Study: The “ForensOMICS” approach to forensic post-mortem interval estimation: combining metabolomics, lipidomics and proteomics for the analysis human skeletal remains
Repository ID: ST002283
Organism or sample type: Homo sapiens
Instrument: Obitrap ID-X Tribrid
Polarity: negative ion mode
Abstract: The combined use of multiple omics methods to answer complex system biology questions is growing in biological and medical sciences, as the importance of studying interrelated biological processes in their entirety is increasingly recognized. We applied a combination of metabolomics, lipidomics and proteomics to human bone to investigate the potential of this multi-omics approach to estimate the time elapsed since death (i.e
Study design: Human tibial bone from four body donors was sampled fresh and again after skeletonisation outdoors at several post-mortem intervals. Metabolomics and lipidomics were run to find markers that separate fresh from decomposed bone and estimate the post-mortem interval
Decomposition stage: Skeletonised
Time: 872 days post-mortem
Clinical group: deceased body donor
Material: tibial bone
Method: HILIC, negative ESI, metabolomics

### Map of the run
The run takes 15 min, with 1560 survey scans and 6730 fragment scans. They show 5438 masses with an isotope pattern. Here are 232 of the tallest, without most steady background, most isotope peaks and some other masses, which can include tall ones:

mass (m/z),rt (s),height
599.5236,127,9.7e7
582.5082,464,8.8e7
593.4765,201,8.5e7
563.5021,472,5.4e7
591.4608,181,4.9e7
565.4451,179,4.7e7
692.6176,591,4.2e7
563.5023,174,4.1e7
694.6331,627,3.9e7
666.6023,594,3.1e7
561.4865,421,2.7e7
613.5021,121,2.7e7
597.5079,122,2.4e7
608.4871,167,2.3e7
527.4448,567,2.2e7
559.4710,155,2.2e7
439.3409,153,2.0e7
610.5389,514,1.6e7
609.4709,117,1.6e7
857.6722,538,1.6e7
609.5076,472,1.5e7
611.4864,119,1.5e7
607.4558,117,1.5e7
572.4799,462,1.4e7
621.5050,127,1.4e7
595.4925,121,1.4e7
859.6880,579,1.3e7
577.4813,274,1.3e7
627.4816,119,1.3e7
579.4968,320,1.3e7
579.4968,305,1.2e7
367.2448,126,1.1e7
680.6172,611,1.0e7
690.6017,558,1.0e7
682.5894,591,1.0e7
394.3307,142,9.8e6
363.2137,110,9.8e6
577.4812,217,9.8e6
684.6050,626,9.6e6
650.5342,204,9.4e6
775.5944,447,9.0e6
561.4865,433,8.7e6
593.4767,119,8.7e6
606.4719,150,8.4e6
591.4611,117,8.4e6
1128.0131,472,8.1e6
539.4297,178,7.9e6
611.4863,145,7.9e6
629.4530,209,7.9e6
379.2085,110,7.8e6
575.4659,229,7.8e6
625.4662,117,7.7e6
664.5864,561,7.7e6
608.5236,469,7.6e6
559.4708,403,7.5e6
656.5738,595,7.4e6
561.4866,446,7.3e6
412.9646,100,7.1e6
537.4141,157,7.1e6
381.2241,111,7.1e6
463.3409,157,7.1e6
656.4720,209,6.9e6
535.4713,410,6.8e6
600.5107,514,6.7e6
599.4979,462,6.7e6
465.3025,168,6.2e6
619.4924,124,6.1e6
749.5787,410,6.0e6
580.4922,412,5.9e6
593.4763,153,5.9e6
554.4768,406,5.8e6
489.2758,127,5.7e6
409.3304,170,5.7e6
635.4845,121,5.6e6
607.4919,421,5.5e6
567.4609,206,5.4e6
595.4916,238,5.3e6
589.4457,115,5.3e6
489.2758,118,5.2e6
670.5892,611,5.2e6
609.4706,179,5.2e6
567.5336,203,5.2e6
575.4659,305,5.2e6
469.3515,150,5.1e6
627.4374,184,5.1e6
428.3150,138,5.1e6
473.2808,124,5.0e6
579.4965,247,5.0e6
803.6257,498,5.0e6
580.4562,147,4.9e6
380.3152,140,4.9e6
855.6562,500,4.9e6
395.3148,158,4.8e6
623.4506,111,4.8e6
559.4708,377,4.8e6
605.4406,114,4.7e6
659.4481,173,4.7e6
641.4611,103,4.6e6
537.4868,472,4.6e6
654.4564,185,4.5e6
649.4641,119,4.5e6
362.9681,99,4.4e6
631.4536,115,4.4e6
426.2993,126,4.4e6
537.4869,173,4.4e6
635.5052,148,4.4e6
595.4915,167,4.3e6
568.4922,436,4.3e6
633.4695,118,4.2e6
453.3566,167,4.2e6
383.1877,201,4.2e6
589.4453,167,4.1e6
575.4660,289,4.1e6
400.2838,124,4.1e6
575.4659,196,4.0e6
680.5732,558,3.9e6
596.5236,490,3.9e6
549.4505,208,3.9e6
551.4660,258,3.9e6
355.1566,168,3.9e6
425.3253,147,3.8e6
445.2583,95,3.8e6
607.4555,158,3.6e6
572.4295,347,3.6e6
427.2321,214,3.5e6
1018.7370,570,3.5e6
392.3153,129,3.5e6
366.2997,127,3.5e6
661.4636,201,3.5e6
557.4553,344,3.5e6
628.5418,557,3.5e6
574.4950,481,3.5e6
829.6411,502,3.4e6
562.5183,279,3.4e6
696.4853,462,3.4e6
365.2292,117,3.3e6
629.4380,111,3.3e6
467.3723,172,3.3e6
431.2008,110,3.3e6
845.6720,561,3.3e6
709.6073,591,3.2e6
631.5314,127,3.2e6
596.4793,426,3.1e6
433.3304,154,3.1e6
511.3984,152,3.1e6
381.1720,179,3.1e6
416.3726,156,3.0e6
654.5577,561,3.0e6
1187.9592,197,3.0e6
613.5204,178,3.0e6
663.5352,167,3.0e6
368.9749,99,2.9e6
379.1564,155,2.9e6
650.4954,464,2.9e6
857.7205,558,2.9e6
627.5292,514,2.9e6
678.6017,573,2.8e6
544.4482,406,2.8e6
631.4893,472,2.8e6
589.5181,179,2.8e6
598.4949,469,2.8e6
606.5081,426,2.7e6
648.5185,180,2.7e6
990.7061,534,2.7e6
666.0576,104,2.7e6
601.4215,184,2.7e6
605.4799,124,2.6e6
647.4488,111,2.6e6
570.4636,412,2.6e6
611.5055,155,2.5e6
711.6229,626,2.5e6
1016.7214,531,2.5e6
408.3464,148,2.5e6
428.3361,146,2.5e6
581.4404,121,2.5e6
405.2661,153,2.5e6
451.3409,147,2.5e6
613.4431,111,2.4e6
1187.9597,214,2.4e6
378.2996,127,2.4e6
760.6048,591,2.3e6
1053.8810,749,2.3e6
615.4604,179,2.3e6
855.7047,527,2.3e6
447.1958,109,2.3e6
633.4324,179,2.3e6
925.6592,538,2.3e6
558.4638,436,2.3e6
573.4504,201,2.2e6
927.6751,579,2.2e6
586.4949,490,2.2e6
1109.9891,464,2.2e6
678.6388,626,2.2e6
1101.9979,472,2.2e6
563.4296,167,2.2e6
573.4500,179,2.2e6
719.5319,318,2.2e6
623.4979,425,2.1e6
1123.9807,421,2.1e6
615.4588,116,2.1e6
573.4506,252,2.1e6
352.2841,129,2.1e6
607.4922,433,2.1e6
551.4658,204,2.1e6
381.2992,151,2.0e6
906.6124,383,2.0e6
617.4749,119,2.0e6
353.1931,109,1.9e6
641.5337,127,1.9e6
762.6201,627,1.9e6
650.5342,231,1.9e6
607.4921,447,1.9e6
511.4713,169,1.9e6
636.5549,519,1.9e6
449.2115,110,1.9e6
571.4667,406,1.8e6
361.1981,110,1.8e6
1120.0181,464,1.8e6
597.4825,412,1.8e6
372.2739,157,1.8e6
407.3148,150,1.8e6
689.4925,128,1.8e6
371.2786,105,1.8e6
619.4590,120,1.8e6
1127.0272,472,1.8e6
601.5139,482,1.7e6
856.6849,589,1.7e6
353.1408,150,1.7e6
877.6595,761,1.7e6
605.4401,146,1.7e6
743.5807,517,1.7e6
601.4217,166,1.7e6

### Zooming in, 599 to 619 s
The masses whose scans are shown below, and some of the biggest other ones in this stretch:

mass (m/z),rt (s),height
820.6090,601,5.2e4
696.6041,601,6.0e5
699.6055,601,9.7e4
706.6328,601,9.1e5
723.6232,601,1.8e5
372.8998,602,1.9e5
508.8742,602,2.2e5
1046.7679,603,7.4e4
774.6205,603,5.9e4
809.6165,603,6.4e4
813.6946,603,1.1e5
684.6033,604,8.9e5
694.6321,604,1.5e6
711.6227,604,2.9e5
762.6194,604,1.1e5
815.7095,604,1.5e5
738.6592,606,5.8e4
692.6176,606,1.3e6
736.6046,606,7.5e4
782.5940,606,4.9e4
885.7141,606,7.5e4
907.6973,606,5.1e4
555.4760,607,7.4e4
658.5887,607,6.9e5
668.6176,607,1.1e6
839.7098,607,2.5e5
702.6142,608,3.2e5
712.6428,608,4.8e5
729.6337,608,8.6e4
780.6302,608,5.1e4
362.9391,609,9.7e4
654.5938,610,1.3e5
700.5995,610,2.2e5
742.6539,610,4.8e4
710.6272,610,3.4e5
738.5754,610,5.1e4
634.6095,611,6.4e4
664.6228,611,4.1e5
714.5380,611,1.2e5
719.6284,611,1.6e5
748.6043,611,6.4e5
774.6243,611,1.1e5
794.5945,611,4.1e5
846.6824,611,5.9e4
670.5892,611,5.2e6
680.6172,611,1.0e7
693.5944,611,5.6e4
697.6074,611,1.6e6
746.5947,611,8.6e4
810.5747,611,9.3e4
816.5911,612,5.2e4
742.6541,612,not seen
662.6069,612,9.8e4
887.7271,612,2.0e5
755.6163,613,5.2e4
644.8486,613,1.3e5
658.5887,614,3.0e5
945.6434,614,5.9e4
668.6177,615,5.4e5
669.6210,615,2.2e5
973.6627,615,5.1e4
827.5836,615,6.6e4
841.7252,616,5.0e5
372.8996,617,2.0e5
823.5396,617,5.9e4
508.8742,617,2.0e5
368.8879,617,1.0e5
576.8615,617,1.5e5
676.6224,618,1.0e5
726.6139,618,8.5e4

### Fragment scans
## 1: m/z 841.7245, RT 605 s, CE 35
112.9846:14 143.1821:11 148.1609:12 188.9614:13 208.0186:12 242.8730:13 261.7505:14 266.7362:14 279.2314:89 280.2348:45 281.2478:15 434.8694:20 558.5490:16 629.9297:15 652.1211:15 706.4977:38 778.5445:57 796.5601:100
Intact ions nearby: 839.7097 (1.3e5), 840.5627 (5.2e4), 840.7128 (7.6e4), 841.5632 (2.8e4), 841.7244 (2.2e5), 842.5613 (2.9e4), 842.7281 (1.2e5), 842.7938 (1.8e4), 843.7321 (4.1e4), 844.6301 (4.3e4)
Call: Ion formula probably C54H95O6-. What was isolated is the M+2 isotope of that ion.

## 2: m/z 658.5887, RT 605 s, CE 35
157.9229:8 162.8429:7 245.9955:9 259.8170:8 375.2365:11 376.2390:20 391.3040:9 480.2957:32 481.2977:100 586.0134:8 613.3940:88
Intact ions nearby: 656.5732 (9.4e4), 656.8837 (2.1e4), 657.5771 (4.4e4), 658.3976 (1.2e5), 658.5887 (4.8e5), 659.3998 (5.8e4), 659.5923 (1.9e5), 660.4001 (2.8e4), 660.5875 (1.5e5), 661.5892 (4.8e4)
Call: Ion formula probably C40H81ClNO3-. This ion alone may not settle the call. Some main peaks are unassigned, so the spectrum may be mixed.

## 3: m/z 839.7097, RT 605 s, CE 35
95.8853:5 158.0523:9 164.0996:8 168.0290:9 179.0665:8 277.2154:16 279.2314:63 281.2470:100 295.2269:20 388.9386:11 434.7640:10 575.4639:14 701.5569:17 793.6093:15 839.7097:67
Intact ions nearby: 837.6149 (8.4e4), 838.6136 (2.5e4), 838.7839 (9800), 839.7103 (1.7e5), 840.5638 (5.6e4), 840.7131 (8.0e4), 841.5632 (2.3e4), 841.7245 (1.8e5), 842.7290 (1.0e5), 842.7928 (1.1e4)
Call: Ion formula probably C54H95O6-. Confidence 0.86.
Peak formulas, by exact mass: 839.7097 = precursor; 575.4639 = C36H63O5-; 295.2269 = C18H31O3-; 281.2470 = C18H33O2-; 279.2314 = C18H31O2-; 277.2154 = C18H29O2-

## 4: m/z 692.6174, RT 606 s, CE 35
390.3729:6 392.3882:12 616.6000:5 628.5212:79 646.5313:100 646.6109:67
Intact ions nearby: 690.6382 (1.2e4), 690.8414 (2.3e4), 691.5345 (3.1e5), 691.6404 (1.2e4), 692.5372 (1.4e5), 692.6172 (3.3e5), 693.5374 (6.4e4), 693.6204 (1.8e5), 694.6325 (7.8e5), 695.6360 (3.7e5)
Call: The ion is C43H82NO5-. Some main peaks are unassigned, so the spectrum may be mixed.

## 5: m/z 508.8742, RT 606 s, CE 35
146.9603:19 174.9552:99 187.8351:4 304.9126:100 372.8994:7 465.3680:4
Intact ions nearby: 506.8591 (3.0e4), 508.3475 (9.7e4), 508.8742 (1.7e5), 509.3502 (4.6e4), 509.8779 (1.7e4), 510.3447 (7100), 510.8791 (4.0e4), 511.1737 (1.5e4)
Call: Likely inorganic or metal-containing ion. Confidence 0.80.

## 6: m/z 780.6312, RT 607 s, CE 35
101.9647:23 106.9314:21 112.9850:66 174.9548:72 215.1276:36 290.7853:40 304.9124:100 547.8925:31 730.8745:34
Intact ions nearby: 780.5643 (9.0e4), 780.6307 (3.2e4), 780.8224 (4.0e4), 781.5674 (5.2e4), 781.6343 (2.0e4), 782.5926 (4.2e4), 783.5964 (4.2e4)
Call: Ion formula probably C44H87NNaO8-. This ion alone may not settle the call. Some main peaks are unassigned, so the spectrum may be mixed. The spectrum may be mixed.

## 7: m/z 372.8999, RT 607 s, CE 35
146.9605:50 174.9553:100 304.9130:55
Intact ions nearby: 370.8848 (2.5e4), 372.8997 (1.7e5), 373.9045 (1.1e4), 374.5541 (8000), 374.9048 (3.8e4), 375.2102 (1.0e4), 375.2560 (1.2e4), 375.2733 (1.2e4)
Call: Likely inorganic or metal-containing ion. Confidence 0.80.

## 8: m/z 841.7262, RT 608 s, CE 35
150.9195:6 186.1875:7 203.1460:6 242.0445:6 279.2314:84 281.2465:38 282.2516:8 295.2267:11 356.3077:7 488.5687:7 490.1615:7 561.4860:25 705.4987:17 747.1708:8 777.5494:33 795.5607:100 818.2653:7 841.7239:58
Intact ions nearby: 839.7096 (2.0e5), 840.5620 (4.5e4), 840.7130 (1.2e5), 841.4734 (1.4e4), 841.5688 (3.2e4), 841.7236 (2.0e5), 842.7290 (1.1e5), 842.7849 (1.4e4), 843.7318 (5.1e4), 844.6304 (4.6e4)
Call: Ion formula probably C54H97O6-. Confidence 0.62.
Chance of each structure for C54H98O6 [M-H]-: CCCCCCCCC=CCCCCCCCC(=O)OC(CC=CCCCCCCCC(=O)OC(CC=CCCCCCCCC(=O)O)CCCCCC)CCCCCC (0.36); other (0.64)
Peak formulas, by exact mass: 841.7239 = precursor; 561.4860 = C36H65O4-; 295.2267 = C18H31O3-; 281.2465 = C18H33O2-; 279.2314 = C18H31O2-

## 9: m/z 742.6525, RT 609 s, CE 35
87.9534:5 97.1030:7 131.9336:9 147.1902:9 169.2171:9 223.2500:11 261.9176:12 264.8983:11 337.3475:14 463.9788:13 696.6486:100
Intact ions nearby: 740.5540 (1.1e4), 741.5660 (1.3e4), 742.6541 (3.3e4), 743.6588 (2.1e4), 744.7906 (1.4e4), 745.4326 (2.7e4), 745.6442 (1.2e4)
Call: Ion formula probably C44H88NO7-. Confidence 0.75.
Peak formulas, by exact mass: 696.6486 = C43H86NO5- loss of CH2O2; 337.3475 = C23H45O-; 97.1030 = C7H13-

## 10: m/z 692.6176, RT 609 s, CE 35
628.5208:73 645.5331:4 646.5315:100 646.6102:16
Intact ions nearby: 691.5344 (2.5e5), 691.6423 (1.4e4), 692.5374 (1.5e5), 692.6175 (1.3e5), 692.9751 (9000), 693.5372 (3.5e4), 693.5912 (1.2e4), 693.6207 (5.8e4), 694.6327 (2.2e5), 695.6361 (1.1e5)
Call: The ion is C43H82NO5-. Some main peaks are unassigned, so the spectrum may be mixed. The spectrum may be mixed.

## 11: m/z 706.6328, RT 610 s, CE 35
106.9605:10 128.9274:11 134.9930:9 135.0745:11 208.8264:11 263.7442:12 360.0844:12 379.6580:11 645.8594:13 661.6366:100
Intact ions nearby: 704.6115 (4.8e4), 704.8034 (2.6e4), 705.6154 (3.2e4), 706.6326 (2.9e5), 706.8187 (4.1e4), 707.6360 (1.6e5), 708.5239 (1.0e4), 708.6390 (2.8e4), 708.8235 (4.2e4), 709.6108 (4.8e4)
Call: Ion formula probably C44H84NO5-. Confidence 0.83. Likely class: Sphingolipids. This scan alone may not settle the call.

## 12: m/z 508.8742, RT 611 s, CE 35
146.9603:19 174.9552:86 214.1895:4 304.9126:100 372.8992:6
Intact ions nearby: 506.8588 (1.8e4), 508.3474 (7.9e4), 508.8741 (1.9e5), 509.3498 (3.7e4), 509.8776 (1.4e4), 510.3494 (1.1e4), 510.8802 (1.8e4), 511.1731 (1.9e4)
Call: Likely inorganic or metal-containing ion. Confidence 0.80.

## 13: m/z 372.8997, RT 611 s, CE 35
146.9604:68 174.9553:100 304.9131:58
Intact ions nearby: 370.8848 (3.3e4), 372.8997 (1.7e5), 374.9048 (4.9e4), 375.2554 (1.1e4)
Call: Likely inorganic or metal-containing ion. Confidence 0.80.

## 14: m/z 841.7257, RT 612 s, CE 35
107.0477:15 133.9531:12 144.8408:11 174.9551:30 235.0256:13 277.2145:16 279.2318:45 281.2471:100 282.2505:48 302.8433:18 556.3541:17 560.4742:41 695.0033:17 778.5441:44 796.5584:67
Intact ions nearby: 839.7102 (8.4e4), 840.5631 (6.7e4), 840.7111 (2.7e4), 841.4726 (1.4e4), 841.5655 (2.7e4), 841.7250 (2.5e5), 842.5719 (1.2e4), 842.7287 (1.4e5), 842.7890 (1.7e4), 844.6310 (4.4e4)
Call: Ion formula probably C54H97O6-. Some main peaks are unassigned, so the spectrum may be mixed.

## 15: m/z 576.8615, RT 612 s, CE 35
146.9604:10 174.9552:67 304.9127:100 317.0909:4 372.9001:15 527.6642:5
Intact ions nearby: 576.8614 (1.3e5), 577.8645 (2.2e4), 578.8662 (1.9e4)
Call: Likely inorganic or metal-containing ion. Confidence 0.80.

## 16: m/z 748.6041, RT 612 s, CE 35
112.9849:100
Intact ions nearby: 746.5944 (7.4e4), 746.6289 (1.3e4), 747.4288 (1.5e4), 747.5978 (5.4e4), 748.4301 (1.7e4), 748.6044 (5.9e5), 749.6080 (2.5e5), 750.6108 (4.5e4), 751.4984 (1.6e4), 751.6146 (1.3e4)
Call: The ion is C43H83NNaO7-. This ion alone may not settle the call. Confidence 0.98.
Peak formulas, by exact mass: 112.9849 = C2H2NaO4-

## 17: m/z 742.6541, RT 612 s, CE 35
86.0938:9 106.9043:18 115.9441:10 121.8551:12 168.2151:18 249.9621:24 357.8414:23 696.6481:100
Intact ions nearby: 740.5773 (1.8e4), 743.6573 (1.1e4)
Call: Ion formula probably C44H88NO7-. Some main peaks are unassigned, so the spectrum may be mixed.

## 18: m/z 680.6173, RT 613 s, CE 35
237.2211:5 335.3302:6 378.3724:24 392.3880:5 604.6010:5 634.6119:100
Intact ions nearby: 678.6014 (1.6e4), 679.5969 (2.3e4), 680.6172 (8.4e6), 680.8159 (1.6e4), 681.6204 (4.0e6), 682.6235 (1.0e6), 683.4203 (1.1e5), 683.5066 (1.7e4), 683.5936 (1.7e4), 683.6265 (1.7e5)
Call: The ion is C42H82NO5-. Confidence 1.00.
Peak formulas, by exact mass: 634.6119 = C41H80NO3- loss of CH2O2; 604.6010 = C40H78NO2- loss of C2H4O3; 392.3880 = C26H50NO-; 378.3724 = C25H48NO-; 335.3302 = C23H43O-; 237.2211 = C16H29O-

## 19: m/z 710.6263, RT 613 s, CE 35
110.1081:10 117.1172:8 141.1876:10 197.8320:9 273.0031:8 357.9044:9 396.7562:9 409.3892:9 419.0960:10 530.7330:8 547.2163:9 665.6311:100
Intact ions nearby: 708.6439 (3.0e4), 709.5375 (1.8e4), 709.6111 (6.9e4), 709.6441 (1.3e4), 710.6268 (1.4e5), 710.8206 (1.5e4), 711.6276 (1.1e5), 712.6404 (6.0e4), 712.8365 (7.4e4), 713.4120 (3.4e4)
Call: The ion is C43H84NO6-. Confidence 0.97. Likely class: Sphingolipids. This scan alone may not settle the call.

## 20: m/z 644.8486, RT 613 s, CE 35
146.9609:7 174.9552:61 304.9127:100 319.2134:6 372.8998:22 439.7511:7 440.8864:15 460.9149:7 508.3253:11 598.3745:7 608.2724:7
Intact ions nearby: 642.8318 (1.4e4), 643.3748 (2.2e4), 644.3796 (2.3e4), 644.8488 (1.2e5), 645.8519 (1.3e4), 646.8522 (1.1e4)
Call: Likely inorganic or metal-containing ion. Confidence 0.80.

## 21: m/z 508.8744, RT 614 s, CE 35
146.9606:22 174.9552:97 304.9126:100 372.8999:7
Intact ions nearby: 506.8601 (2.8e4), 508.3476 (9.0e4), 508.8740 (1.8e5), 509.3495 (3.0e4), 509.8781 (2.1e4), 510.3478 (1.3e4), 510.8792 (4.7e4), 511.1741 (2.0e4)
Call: Likely inorganic or metal-containing ion. Confidence 0.80.

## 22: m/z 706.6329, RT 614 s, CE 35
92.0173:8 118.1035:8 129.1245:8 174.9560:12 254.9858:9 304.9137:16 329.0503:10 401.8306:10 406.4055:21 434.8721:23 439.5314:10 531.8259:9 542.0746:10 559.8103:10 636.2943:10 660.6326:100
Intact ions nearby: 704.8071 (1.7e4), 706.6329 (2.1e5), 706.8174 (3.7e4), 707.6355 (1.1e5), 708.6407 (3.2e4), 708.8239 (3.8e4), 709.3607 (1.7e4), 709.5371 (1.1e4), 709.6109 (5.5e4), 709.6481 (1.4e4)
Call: Ion formula probably C44H84NO5-. Confidence 0.74.
Peak formulas, by exact mass: 660.6326 = C43H82NO3- loss of CH2O2; 406.4055 = C27H52NO-

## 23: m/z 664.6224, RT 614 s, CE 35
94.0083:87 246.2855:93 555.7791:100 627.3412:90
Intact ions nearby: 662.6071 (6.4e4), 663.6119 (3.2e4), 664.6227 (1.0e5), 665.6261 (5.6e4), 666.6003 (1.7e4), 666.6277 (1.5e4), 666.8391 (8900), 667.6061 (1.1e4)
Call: Appears at about the same time as scan 19, and the two masses fit one molecule, C42H83NO4, as [M+HCOO]- there and [M-H]- here. The ion is then C42H82NO4-.

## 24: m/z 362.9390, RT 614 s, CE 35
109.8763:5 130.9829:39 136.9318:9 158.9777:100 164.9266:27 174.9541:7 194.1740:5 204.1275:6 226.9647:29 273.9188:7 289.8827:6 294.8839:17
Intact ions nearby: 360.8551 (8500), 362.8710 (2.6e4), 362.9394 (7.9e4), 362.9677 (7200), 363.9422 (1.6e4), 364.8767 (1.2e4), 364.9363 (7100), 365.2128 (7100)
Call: Likely inorganic or metal-containing ion. Confidence 0.80.

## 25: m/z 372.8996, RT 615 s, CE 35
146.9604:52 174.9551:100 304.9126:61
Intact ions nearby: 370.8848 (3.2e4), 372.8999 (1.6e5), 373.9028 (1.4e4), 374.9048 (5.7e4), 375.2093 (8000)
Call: Likely inorganic or metal-containing ion. Confidence 0.80.

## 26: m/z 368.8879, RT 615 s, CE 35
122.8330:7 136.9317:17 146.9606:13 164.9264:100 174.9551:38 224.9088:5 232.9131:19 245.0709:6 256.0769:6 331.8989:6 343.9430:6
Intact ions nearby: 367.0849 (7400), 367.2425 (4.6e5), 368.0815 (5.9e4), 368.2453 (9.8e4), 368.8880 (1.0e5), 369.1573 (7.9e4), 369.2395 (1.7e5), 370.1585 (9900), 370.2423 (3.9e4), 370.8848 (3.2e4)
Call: Likely inorganic or metal-containing ion. Confidence 0.80. The spectrum may be mixed.

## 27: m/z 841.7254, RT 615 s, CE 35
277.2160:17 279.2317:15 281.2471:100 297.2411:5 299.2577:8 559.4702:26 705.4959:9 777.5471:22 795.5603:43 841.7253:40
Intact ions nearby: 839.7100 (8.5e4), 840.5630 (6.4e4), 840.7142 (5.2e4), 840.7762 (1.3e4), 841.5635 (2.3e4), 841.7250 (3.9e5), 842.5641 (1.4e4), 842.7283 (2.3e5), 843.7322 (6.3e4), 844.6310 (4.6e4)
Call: Ion formula probably C54H97O6-. This ion alone may not settle the call. Confidence 0.60.
Peak formulas, by exact mass: 841.7253 = precursor; 559.4702 = C36H63O4-; 299.2577 = C18H35O3-; 297.2411 = C18H33O3-; 281.2471 = C18H33O2-; 279.2317 = C18H31O2-; 277.2160 = C18H29O2-

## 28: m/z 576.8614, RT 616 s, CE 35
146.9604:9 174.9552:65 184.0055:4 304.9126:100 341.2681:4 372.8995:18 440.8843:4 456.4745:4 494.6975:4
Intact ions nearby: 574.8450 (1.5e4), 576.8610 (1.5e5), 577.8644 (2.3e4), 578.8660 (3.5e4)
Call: Likely inorganic or metal-containing ion. Confidence 0.80.

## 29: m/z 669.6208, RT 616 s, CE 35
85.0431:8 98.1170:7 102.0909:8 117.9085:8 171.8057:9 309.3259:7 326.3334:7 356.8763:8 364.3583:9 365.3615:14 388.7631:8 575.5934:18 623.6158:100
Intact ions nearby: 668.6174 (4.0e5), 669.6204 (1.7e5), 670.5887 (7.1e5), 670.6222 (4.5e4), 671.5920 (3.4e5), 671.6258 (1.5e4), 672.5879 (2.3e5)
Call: The ion is C41H82NO5-. Confidence 0.97. Likely class: Sphingolipids. What was isolated is the M+1 isotope of that ion.

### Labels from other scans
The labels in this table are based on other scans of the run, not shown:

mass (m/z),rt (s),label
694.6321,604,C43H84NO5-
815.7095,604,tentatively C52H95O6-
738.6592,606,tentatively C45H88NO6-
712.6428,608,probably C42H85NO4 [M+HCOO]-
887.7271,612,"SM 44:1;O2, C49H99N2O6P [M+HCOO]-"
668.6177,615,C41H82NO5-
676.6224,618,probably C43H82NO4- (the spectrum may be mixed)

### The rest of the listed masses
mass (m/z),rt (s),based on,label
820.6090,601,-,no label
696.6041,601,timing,probably [M+Cl]- of the molecule that gives 706.6328 (tentatively C43H83NO3)
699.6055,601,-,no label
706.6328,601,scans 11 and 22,"tentatively C44H84NO5-, which with 696.6041 and 723.6232 fits [M+HCOO]- of C43H83NO3"
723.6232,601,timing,probably [M+NO3]- of the molecule that gives 706.6328 (tentatively C43H83NO3)
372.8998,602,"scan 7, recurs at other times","probably an inorganic or metal-containing ion (perhaps background, or a peak's tail)"
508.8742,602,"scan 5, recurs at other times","probably an inorganic or metal-containing ion (perhaps background, or a peak's tail)"
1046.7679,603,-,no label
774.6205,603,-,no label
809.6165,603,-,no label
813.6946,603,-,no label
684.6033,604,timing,probably [M+Cl]- of the molecule that gives 694.6321 (C42H83NO3)
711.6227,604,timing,probably [M+NO3]- of the molecule that gives 694.6321 (C42H83NO3)
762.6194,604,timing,probably [M+HCOO+HCOONa]- of the molecule that gives 694.6321 (C42H83NO3)
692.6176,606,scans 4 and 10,probably C43H82NO5- (the spectrum may be mixed)
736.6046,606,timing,probably [M+CF3COO]- of the molecule that gives 658.5887 (tentatively C40H81NO3)
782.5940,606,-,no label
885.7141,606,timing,probably [M+HCOO]- of the molecule that gives 839.7098 (tentatively C54H96O6)
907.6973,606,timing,probably [M-H+HCOONa]- of the molecule that gives 839.7098 (tentatively C54H96O6)
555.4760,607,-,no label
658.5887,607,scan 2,"tentatively C40H81ClNO3- (the spectrum may be mixed), which with 668.6176 and 736.6046 fits [M+Cl]- of C40H81NO3"
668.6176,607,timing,probably [M+HCOO]- of the molecule that gives 658.5887 (tentatively C40H81NO3)
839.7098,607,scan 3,"tentatively C54H95O6-, which with 885.7141 and 907.6973 fits [M-H]- of C54H96O6"
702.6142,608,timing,probably [M+Cl]- of the molecule that gives 712.6428 (C42H85NO4)
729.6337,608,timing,probably [M+NO3]- of the molecule that gives 712.6428 (C42H85NO4)
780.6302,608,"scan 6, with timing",probably [M+HCOO+HCOONa]- of the molecule that gives 712.6428 (C42H85NO4)
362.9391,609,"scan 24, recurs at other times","probably an inorganic or metal-containing ion (perhaps background, or a peak's tail)"
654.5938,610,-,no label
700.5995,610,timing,probably [M+Cl]- of the molecule that gives 664.6228 (tentatively C42H83NO4)
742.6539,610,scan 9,tentatively C44H88NO7-
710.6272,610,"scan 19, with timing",probably [M+HCOO]- of the molecule that gives 664.6228 (tentatively C42H83NO4)
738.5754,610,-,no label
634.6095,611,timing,probably [M-H]- of the molecule that gives 680.6172 (C41H81NO3)
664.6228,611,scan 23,"tentatively C42H82NO4- (the spectrum may be mixed), which with 710.6272 and 700.5995 fits [M-H]- of C42H83NO4"
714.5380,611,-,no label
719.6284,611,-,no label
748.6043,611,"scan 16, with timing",probably [M+HCOO+HCOONa]- of the molecule that gives 680.6172 (C41H81NO3)
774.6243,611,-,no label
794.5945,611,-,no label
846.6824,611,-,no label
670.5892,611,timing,probably [M+Cl]- of the molecule that gives 680.6172 (C41H81NO3)
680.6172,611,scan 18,"C42H82NO5-, which with 634.6095, 670.5892, 697.6074 and 748.6043 fits [M+HCOO]- of C41H81NO3"
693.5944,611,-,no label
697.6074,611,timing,probably [M+NO3]- of the molecule that gives 680.6172 (C41H81NO3)
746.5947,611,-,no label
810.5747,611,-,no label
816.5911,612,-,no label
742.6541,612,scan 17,"tentatively C44H88NO7- (the spectrum may be mixed) (not in the survey scan, so doubtful)"
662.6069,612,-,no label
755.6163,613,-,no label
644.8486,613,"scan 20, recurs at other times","probably an inorganic or metal-containing ion (perhaps background, or a peak's tail)"
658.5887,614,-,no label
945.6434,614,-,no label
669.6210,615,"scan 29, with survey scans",probably an isotope peak of 668.6177
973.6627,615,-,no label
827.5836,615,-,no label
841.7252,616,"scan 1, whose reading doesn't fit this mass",no label
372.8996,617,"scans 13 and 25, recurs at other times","probably an inorganic or metal-containing ion (perhaps background, or a peak's tail)"
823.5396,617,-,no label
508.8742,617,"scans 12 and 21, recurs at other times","probably an inorganic or metal-containing ion (perhaps background, or a peak's tail)"
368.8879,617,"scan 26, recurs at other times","probably an inorganic or metal-containing ion (perhaps background, or a peak's tail)"
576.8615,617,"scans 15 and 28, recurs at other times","probably an inorganic or metal-containing ion (perhaps background, or a peak's tail)"
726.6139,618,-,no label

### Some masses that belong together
- At 601 s, 3 masses probably come from one molecule, C43H83NO3: 706.6328 [M+HCOO]-, 696.6041 [M+Cl]- and 723.6232 [M+NO3]-.
- At 604 s, 4 masses probably come from one molecule, C42H83NO3: 694.6321 [M+HCOO]-, 684.6033 [M+Cl]-, 711.6227 [M+NO3]- and 762.6194 [M+HCOO+HCOONa]-.
- At 607 s, 3 masses probably come from one molecule, C40H81NO3: 658.5887 [M+Cl]-, 668.6176 [M+HCOO]- and 736.6046 [M+CF3COO]-.
- At 607 s, 3 masses probably come from one molecule, C54H96O6: 839.7098 [M-H]-, 885.7141 [M+HCOO]- and 907.6973 [M-H+HCOONa]-.
- At 608 s, 4 masses probably come from one molecule, C42H85NO4: 712.6428 [M+HCOO]-, 702.6142 [M+Cl]-, 729.6337 [M+NO3]- and 780.6302 [M+HCOO+HCOONa]-.
- At 611 s, 3 masses probably come from one molecule, C42H83NO4: 664.6228 [M-H]-, 710.6272 [M+HCOO]- and 700.5995 [M+Cl]-.
- At 611 s, 5 masses probably come from one molecule, C41H81NO3: 680.6172 [M+HCOO]-, 634.6095 [M-H]-, 670.5892 [M+Cl]-, 697.6074 [M+NO3]- and 748.6043 [M+HCOO+HCOONa]-.